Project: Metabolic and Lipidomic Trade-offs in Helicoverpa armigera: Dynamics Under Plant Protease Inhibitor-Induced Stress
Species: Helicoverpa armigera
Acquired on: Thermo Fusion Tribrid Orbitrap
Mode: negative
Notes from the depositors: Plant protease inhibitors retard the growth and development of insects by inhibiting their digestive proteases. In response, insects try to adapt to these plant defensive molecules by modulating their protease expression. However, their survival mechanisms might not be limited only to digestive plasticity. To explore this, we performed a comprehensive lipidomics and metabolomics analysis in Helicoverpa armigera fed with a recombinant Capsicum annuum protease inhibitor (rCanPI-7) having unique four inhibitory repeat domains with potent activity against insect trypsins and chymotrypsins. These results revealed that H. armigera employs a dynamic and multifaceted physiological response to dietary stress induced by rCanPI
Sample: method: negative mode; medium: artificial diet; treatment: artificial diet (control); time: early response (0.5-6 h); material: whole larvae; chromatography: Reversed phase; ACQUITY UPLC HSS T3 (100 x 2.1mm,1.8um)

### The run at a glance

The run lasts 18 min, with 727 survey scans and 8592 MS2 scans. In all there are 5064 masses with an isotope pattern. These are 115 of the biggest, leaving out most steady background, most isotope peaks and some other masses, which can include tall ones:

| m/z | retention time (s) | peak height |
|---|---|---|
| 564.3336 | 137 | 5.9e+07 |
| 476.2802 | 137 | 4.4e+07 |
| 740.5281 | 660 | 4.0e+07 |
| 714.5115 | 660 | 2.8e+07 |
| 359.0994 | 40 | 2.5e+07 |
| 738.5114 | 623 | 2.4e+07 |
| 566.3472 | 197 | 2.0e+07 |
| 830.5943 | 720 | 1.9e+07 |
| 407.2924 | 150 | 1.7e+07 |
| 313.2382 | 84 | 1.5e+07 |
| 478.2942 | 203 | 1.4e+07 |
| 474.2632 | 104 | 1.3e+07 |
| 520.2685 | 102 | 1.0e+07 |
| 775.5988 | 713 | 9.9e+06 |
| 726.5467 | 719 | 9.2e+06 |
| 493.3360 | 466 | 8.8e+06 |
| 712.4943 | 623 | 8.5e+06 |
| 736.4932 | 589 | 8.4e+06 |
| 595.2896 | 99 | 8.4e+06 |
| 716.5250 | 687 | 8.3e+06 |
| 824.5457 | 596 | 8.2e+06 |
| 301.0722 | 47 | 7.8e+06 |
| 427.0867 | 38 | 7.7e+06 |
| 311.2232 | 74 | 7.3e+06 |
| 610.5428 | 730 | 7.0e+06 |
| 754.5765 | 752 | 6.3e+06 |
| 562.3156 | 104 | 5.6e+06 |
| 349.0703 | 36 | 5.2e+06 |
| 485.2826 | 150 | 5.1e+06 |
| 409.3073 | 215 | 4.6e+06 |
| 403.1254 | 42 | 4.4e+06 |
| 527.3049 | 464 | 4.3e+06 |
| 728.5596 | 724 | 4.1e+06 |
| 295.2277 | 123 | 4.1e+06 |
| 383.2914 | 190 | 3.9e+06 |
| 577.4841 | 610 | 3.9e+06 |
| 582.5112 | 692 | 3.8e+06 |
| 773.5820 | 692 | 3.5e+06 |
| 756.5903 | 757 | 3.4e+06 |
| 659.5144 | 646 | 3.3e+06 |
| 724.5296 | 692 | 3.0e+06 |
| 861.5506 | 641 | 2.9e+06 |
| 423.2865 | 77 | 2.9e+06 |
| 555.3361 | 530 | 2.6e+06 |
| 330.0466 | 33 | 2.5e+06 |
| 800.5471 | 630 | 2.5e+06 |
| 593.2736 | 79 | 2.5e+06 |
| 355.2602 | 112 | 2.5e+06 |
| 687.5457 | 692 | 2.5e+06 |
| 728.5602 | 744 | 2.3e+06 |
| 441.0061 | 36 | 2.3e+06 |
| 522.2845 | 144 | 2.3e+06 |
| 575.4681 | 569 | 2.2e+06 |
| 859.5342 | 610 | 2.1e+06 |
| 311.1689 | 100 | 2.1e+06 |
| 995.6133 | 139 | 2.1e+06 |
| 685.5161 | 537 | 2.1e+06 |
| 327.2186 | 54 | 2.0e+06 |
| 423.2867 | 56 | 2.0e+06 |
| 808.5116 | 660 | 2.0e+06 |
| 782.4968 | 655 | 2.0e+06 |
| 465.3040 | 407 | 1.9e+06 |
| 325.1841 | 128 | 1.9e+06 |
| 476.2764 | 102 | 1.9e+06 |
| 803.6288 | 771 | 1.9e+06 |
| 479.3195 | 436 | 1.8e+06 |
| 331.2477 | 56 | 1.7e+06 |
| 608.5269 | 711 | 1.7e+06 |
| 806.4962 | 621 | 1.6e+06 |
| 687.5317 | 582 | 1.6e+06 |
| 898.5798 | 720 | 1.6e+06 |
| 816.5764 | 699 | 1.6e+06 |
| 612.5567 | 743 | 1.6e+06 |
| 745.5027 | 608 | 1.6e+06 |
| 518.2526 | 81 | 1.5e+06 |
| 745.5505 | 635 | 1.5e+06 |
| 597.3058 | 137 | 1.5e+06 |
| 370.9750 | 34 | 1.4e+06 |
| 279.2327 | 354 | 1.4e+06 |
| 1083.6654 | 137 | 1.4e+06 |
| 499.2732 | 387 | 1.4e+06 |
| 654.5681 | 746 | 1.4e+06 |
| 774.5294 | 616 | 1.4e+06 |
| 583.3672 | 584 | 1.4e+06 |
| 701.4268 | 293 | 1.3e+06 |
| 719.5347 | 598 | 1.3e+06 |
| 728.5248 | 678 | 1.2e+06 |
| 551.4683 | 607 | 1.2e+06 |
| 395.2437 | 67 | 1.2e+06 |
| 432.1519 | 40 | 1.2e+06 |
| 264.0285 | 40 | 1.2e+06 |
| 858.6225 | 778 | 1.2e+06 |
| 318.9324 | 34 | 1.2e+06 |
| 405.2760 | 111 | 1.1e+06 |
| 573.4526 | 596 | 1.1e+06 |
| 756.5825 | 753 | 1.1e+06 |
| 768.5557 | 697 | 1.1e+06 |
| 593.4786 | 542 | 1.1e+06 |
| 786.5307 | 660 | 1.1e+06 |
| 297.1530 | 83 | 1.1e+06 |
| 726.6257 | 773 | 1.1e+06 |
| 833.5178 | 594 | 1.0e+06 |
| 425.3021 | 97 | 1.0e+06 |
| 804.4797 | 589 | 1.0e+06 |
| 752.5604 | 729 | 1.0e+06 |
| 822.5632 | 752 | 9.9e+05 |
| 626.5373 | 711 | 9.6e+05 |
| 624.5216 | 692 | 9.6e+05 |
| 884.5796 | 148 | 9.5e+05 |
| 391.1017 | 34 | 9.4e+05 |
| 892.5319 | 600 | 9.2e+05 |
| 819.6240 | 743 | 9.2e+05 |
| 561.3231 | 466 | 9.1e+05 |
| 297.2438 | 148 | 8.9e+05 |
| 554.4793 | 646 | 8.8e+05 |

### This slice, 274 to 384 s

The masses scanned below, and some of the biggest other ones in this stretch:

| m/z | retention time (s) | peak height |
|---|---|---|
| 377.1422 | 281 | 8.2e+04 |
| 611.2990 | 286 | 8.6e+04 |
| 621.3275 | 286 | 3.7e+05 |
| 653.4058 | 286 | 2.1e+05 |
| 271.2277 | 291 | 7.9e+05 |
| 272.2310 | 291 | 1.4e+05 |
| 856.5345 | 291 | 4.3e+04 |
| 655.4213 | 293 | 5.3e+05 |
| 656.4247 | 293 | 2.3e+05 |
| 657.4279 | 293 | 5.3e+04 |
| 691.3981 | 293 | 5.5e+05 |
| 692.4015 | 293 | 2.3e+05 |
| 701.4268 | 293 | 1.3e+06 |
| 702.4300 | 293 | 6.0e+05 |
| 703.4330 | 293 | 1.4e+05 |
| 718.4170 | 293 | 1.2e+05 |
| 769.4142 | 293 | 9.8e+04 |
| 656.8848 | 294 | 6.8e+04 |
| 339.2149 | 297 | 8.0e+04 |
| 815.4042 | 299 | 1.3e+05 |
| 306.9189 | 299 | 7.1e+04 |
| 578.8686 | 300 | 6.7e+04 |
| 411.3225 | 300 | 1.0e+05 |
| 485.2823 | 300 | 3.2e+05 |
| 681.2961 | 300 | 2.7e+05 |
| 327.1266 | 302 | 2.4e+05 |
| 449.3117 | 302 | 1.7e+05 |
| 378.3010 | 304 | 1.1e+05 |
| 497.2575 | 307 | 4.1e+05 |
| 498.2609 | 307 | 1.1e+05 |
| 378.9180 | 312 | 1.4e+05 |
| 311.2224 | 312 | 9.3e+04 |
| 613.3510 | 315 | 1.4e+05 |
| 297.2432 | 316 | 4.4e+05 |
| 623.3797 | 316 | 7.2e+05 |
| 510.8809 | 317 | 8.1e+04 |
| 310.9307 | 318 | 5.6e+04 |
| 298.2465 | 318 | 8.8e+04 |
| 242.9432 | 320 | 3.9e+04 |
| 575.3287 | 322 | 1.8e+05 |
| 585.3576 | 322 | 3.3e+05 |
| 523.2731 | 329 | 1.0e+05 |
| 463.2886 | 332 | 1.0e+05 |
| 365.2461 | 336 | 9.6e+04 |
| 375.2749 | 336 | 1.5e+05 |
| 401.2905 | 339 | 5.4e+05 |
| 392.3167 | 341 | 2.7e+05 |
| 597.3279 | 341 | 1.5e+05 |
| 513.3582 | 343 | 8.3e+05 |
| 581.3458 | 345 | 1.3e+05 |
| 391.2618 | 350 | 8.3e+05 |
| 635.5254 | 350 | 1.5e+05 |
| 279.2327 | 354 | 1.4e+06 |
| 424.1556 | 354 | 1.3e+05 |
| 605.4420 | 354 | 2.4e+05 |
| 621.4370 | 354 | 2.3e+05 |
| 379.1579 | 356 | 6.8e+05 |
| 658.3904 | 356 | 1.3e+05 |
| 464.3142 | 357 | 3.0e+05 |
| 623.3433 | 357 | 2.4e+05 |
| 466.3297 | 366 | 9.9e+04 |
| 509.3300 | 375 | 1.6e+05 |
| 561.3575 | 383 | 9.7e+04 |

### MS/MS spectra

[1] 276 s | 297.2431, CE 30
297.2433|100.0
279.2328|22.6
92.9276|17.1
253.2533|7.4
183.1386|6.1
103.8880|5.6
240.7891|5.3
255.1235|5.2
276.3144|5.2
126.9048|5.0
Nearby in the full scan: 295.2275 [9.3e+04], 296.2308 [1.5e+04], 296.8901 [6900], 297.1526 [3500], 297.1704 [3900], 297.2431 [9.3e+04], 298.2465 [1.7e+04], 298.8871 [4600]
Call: The ion is C18H33O3-.

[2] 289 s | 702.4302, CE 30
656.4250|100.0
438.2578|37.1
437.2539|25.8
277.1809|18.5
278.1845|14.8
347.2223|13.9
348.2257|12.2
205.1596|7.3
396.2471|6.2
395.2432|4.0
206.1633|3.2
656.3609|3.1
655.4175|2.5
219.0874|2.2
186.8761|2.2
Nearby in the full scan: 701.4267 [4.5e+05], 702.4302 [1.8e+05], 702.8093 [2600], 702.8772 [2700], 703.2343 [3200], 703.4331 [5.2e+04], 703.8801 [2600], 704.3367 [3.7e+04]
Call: The ion is C40H61O10-. The selected precursor is its M+1 isotope peak.

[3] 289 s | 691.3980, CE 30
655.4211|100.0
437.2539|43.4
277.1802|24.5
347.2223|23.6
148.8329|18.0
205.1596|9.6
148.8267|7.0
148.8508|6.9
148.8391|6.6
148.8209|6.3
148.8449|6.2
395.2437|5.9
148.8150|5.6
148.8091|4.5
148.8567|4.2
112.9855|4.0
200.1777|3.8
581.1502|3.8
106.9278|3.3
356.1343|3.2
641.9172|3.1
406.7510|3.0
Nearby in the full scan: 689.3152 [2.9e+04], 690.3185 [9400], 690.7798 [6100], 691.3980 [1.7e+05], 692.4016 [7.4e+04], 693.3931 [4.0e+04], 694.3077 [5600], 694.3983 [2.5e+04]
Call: Likely formula C39H60O8 ([M+Cl]-, ion C39H60ClO8-). Estimated probability 0.82.
Assigned peaks: 205.1596 C14H21O- | 277.1802 C17H25O3- | 347.2223 C21H31O4- | 395.2437 C22H35O6- | 437.2539 C24H37O7- | 655.4211 C39H59O8-
Possible structures for C39H60O8 [M+Cl]- (probability): CC(C)(C)c1cc(CCC(=O)OCC(CO)(CO)COC(=O)CCc2cc(C(C)(C)C)c(O)c(C(C)(C)C)c2)cc(C(C)(C)C)c1O (0.50) | CC(C)(C)c1cc(CCC(=O)OCOCCCOCOC(=O)CCc2cc(C(C)(C)C)c(O)c(C(C)(C)C)c2)cc(C(C)(C)C)c1O (0.03) | CC(COCOC(=O)CCc1cc(C(C)(C)C)c(O)c(C(C)(C)C)c1)OCOC(=O)CCc1cc(C(C)(C)C)c(O)c(C(C)(C)C)c1 (0.03) | not listed (0.44)

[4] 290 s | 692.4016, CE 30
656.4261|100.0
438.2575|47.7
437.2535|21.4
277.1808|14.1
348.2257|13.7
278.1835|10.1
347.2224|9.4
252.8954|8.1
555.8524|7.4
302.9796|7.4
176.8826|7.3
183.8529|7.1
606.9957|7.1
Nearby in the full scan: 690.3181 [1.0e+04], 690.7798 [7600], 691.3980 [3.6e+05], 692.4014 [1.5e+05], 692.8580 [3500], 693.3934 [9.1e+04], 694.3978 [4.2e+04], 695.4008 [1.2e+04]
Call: Likely formula C39H60O8 ([M+Cl]-, ion C39H60ClO8-). The selected precursor is its M+1 isotope peak. Estimated probability 0.77.

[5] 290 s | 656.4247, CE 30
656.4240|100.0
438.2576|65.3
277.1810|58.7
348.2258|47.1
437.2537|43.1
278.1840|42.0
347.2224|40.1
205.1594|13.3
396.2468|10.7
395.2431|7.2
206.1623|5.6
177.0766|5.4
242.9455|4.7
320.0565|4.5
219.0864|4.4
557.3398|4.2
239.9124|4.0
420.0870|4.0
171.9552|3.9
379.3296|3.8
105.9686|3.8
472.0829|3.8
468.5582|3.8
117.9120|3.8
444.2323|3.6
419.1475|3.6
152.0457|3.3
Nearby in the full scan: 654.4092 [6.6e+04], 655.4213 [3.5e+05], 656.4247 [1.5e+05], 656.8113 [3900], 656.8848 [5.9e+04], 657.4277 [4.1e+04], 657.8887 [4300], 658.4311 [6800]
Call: The ion is C39H59O8-. The selected precursor is its M+1 isotope peak.

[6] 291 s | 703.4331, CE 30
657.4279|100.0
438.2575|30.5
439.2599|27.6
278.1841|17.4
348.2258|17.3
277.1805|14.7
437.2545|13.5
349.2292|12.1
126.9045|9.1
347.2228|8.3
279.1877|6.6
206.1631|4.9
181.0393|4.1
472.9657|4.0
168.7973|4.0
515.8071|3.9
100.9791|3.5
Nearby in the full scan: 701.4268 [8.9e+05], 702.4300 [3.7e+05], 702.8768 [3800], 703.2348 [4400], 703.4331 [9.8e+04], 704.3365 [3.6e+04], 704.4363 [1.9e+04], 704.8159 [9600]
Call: Best ion formula, uncertain: C40H61O10-. The selected precursor is its M+2 isotope peak.

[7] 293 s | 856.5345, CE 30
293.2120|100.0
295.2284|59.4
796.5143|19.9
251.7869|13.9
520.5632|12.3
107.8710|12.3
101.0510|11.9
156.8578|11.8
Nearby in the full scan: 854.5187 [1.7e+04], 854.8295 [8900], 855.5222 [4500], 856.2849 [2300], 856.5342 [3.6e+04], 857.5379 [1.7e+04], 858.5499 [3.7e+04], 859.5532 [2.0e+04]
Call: Likely formula C44H78NO10P ([M+HCOO]-, ion C45H79NO12P-). Estimated probability 0.82.
Assigned peaks: 293.2120 C18H29O3- | 295.2284 C18H31O3- | 796.5143 C43H75NO10P-
Possible structures for C44H78NO10P [M+HCOO]- (probability): CCCCCC=CCC1OC1CCCCCCCC(=O)OCC(COP(=O)([O-])OCC[N+](C)(C)C)OC(=O)CCCCCCCCc1oc(CCC)c(C)c1C (0.10) | CCCCCC1OC1CC=CCCCCCCCC(=O)OCC(COP(=O)([O-])OCC[N+](C)(C)C)OC(=O)CCCCCCCCc1oc(CCC)c(C)c1C (0.04) | CCCCCC=CCC1OC1CCCCCCCC(=O)OC(COC(=O)CCCCCCCCc1oc(CCC)c(C)c1C)COP(=O)([O-])OCC[N+](C)(C)C (0.04) | not listed (0.82)

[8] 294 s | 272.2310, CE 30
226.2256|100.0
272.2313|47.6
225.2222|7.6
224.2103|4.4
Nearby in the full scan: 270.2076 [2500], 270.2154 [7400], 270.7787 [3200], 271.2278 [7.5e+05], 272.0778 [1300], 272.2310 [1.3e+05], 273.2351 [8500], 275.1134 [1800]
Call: The ion is C16H31O3-. The selected precursor is its M+1 isotope peak.

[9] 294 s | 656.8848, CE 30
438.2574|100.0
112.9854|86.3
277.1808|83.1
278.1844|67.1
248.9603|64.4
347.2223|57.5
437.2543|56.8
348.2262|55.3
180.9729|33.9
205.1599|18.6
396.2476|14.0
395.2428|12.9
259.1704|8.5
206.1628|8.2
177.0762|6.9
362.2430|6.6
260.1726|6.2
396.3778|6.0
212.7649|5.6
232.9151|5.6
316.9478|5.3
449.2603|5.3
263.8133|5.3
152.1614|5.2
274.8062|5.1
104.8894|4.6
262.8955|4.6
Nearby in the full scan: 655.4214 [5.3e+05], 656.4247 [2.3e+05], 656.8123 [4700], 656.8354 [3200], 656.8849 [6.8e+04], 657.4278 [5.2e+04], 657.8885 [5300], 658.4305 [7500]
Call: Reads as inorganic or metal-containing ion. This scan alone may not settle the call. Estimated probability 0.78. The spectrum may be mixed.

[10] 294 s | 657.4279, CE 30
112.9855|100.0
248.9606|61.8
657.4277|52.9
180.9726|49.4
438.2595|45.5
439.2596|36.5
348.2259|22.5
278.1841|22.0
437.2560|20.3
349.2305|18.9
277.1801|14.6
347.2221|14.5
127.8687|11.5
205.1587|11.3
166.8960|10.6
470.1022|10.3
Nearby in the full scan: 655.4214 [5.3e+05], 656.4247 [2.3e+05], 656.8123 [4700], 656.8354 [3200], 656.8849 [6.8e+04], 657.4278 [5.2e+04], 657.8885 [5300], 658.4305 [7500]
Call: Best ion formula, uncertain: C39H59O8-. The selected precursor is its M+2 isotope peak. The spectrum may be mixed.

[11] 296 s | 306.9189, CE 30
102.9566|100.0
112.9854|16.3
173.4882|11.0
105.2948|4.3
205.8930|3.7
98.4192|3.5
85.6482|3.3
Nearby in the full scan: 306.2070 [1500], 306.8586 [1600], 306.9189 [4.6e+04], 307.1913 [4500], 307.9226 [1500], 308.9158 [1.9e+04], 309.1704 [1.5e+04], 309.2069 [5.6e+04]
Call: Reads as inorganic or metal-containing ion. This scan alone may not settle the call. Estimated probability 0.78.

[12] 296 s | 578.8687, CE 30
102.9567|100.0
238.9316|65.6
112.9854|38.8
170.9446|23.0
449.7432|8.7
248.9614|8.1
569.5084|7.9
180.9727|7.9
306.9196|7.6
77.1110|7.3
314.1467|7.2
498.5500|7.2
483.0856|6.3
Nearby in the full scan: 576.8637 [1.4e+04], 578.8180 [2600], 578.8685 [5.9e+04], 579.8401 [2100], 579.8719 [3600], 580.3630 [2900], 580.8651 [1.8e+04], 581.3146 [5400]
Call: Reads as inorganic or metal-containing ion. Estimated probability 0.80.

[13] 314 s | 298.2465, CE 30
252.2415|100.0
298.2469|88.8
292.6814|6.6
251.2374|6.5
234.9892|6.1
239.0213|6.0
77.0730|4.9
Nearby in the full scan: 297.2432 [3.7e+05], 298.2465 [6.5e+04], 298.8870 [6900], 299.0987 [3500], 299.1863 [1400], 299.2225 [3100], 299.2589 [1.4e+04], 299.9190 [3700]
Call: Best ion formula, uncertain: C18H33O3-. The selected precursor is its M+1 isotope peak.

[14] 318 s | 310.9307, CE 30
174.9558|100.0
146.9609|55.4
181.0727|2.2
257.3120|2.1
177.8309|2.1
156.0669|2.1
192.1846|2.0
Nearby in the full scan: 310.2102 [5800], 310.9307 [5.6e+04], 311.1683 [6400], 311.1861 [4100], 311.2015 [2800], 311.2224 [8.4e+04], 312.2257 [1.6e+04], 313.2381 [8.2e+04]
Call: Reads as inorganic or metal-containing ion. Estimated probability 0.65. The spectrum may be mixed.

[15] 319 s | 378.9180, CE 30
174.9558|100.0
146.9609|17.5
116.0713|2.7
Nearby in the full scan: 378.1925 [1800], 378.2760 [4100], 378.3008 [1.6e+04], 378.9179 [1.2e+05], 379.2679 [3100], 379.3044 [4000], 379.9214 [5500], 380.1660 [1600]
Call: Reads as inorganic or metal-containing ion. Estimated probability 0.65.

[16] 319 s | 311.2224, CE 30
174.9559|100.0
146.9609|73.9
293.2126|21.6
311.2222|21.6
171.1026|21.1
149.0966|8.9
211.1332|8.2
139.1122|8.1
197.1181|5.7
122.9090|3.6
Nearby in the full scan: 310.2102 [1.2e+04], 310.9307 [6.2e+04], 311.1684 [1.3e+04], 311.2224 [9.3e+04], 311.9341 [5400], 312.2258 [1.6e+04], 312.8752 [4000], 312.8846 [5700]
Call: Best ion formula, uncertain: C18H31O4-. Some main peaks are unassigned, so the spectrum may be mixed.

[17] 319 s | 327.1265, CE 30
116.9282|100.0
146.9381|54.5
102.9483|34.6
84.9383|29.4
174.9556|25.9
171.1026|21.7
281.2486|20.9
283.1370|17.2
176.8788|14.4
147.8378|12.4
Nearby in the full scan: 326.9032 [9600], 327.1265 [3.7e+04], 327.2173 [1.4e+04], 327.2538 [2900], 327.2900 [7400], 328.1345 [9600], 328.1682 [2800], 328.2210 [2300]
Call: Probably not a sample metabolite as such: iron adduct ion, FeC15H27O4-. This scan alone may not settle the call. Estimated probability 0.75.

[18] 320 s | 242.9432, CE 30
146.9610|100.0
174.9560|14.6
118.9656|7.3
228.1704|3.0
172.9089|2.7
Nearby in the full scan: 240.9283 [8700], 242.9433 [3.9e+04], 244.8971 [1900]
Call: Reads as inorganic or metal-containing ion. This scan alone may not settle the call. Estimated probability 0.78.

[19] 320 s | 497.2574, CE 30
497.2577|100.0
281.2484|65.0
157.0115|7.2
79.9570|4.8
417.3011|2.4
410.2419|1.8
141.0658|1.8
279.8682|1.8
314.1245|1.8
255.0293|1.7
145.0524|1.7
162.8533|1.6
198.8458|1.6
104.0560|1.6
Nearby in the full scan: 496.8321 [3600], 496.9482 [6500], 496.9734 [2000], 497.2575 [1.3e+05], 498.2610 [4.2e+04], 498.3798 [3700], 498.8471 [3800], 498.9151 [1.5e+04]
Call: Likely formula C26H42O7S ([M-H]-, ion C26H41O7S-). Estimated probability 0.87.
Assigned peaks: 281.2484 C18H33O2- | 497.2577 C26H41O7S- (precursor)

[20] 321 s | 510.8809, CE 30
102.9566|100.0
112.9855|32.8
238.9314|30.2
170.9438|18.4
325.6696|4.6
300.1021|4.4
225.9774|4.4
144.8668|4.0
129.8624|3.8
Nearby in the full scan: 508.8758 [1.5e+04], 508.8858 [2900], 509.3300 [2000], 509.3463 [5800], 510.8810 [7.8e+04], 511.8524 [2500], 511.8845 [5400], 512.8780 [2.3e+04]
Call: Reads as inorganic or metal-containing ion. Estimated probability 0.80.

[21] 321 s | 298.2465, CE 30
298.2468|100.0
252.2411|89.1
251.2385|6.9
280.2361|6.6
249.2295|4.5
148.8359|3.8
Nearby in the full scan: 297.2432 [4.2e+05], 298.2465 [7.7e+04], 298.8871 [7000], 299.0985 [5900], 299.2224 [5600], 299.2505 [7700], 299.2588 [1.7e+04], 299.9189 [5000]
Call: The ion is C18H33O3-. The selected precursor is its M+1 isotope peak.

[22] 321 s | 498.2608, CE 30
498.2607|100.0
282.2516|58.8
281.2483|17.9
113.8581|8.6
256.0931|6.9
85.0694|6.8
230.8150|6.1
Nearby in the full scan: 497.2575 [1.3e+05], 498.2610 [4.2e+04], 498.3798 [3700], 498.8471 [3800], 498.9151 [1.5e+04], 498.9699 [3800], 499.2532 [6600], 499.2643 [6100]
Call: Best ion formula, uncertain: C26H41O7S-. The selected precursor is its M+1 isotope peak.

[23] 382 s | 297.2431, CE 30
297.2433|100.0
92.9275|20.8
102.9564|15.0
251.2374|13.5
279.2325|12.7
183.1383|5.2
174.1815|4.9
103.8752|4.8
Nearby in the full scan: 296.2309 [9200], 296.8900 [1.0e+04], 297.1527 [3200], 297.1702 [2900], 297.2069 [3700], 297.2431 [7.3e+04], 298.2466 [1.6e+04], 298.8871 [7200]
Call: Best ion formula, uncertain: C18H33O3-.

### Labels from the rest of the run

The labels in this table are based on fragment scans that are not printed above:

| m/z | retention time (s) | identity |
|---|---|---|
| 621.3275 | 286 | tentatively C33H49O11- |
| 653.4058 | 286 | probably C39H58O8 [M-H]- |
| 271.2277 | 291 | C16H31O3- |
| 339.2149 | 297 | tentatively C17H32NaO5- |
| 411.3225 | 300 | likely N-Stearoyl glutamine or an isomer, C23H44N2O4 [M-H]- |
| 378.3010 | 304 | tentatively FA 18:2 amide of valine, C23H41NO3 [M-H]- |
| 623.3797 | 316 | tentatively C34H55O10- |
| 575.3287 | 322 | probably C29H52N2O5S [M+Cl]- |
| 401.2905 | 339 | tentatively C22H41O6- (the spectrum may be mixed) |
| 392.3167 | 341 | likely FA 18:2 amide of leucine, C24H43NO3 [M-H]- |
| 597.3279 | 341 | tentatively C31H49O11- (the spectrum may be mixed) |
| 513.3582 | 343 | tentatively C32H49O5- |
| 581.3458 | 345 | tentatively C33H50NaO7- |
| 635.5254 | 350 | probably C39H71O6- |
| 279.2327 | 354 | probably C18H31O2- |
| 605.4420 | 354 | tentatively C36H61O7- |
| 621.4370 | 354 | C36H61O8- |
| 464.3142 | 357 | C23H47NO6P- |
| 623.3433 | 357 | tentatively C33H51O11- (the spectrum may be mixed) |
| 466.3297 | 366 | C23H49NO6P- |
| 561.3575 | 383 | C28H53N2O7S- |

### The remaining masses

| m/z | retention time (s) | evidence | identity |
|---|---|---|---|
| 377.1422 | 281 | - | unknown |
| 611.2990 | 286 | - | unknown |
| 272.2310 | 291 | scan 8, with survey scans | probably an isotope peak of 271.2277 |
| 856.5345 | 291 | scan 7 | probably C44H78NO10P [M+HCOO]- |
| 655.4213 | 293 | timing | probably [M-H]- of the molecule that gives 691.3981 (C39H60O8) |
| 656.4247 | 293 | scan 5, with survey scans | probably an isotope peak of 655.4213 |
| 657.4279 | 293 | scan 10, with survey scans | probably an isotope peak of 655.4213 |
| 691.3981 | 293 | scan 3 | probably C39H60O8 [M+Cl]- |
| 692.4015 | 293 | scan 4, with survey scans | probably an isotope peak of 691.3981 |
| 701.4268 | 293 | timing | probably [M+HCOO]- of the molecule that gives 691.3981 (C39H60O8) |
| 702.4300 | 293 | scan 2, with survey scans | probably an isotope peak of 701.4268 |
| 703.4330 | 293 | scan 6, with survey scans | probably an isotope peak of 701.4268 |
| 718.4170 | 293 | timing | probably [M+NO3]- of the molecule that gives 691.3981 (C39H60O8) |
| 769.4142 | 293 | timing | probably [M+CF3COO]- of the molecule that gives 691.3981 (C39H60O8) |
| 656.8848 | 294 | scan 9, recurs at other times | probably an inorganic or metal-containing ion (perhaps background, or a peak's tail) |
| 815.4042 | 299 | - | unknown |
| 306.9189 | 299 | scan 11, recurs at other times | probably an inorganic or metal-containing ion (perhaps background, or a peak's tail) |
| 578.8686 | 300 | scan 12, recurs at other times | probably an inorganic or metal-containing ion (perhaps background, or a peak's tail) |
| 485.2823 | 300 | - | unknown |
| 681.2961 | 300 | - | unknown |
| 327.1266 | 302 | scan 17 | probably an iron adduct ion |
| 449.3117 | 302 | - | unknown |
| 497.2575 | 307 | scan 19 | probably C26H42O7S [M-H]- |
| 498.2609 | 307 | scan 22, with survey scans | probably an isotope peak of 497.2575 |
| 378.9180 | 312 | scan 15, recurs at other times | probably an inorganic or metal-containing ion (perhaps background, or a peak's tail) |
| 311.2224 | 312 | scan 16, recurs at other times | tentatively C18H31O4- (the spectrum may be mixed) (perhaps background, or a peak's tail) |
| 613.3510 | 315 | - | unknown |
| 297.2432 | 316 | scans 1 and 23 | probably C18H33O3- |
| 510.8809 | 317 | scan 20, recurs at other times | probably an inorganic or metal-containing ion (perhaps background, or a peak's tail) |
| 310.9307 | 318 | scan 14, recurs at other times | probably an inorganic or metal-containing ion (perhaps background, or a peak's tail) |
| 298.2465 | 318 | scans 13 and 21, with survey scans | probably an isotope peak of 297.2432 |
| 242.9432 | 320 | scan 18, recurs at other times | probably an inorganic or metal-containing ion (perhaps background, or a peak's tail) |
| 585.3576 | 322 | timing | probably [M+HCOO]- of the molecule that gives 575.3287 (C29H52N2O5S) |
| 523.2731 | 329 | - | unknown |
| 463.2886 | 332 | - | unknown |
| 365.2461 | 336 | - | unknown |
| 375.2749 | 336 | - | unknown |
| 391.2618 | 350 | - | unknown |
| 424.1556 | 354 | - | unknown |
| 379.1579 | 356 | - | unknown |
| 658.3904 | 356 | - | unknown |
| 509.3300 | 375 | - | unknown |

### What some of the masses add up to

- At 293 s, 5 masses probably come from one molecule, C39H60O8: 691.3981 [M+Cl]-, 655.4213 [M-H]-, 701.4268 [M+HCOO]-, 718.4170 [M+NO3]- and 769.4142 [M+CF3COO]-.
- At 322 s, 2 masses probably come from one molecule, C29H52N2O5S: 575.3287 [M+Cl]- and 585.3576 [M+HCOO]-.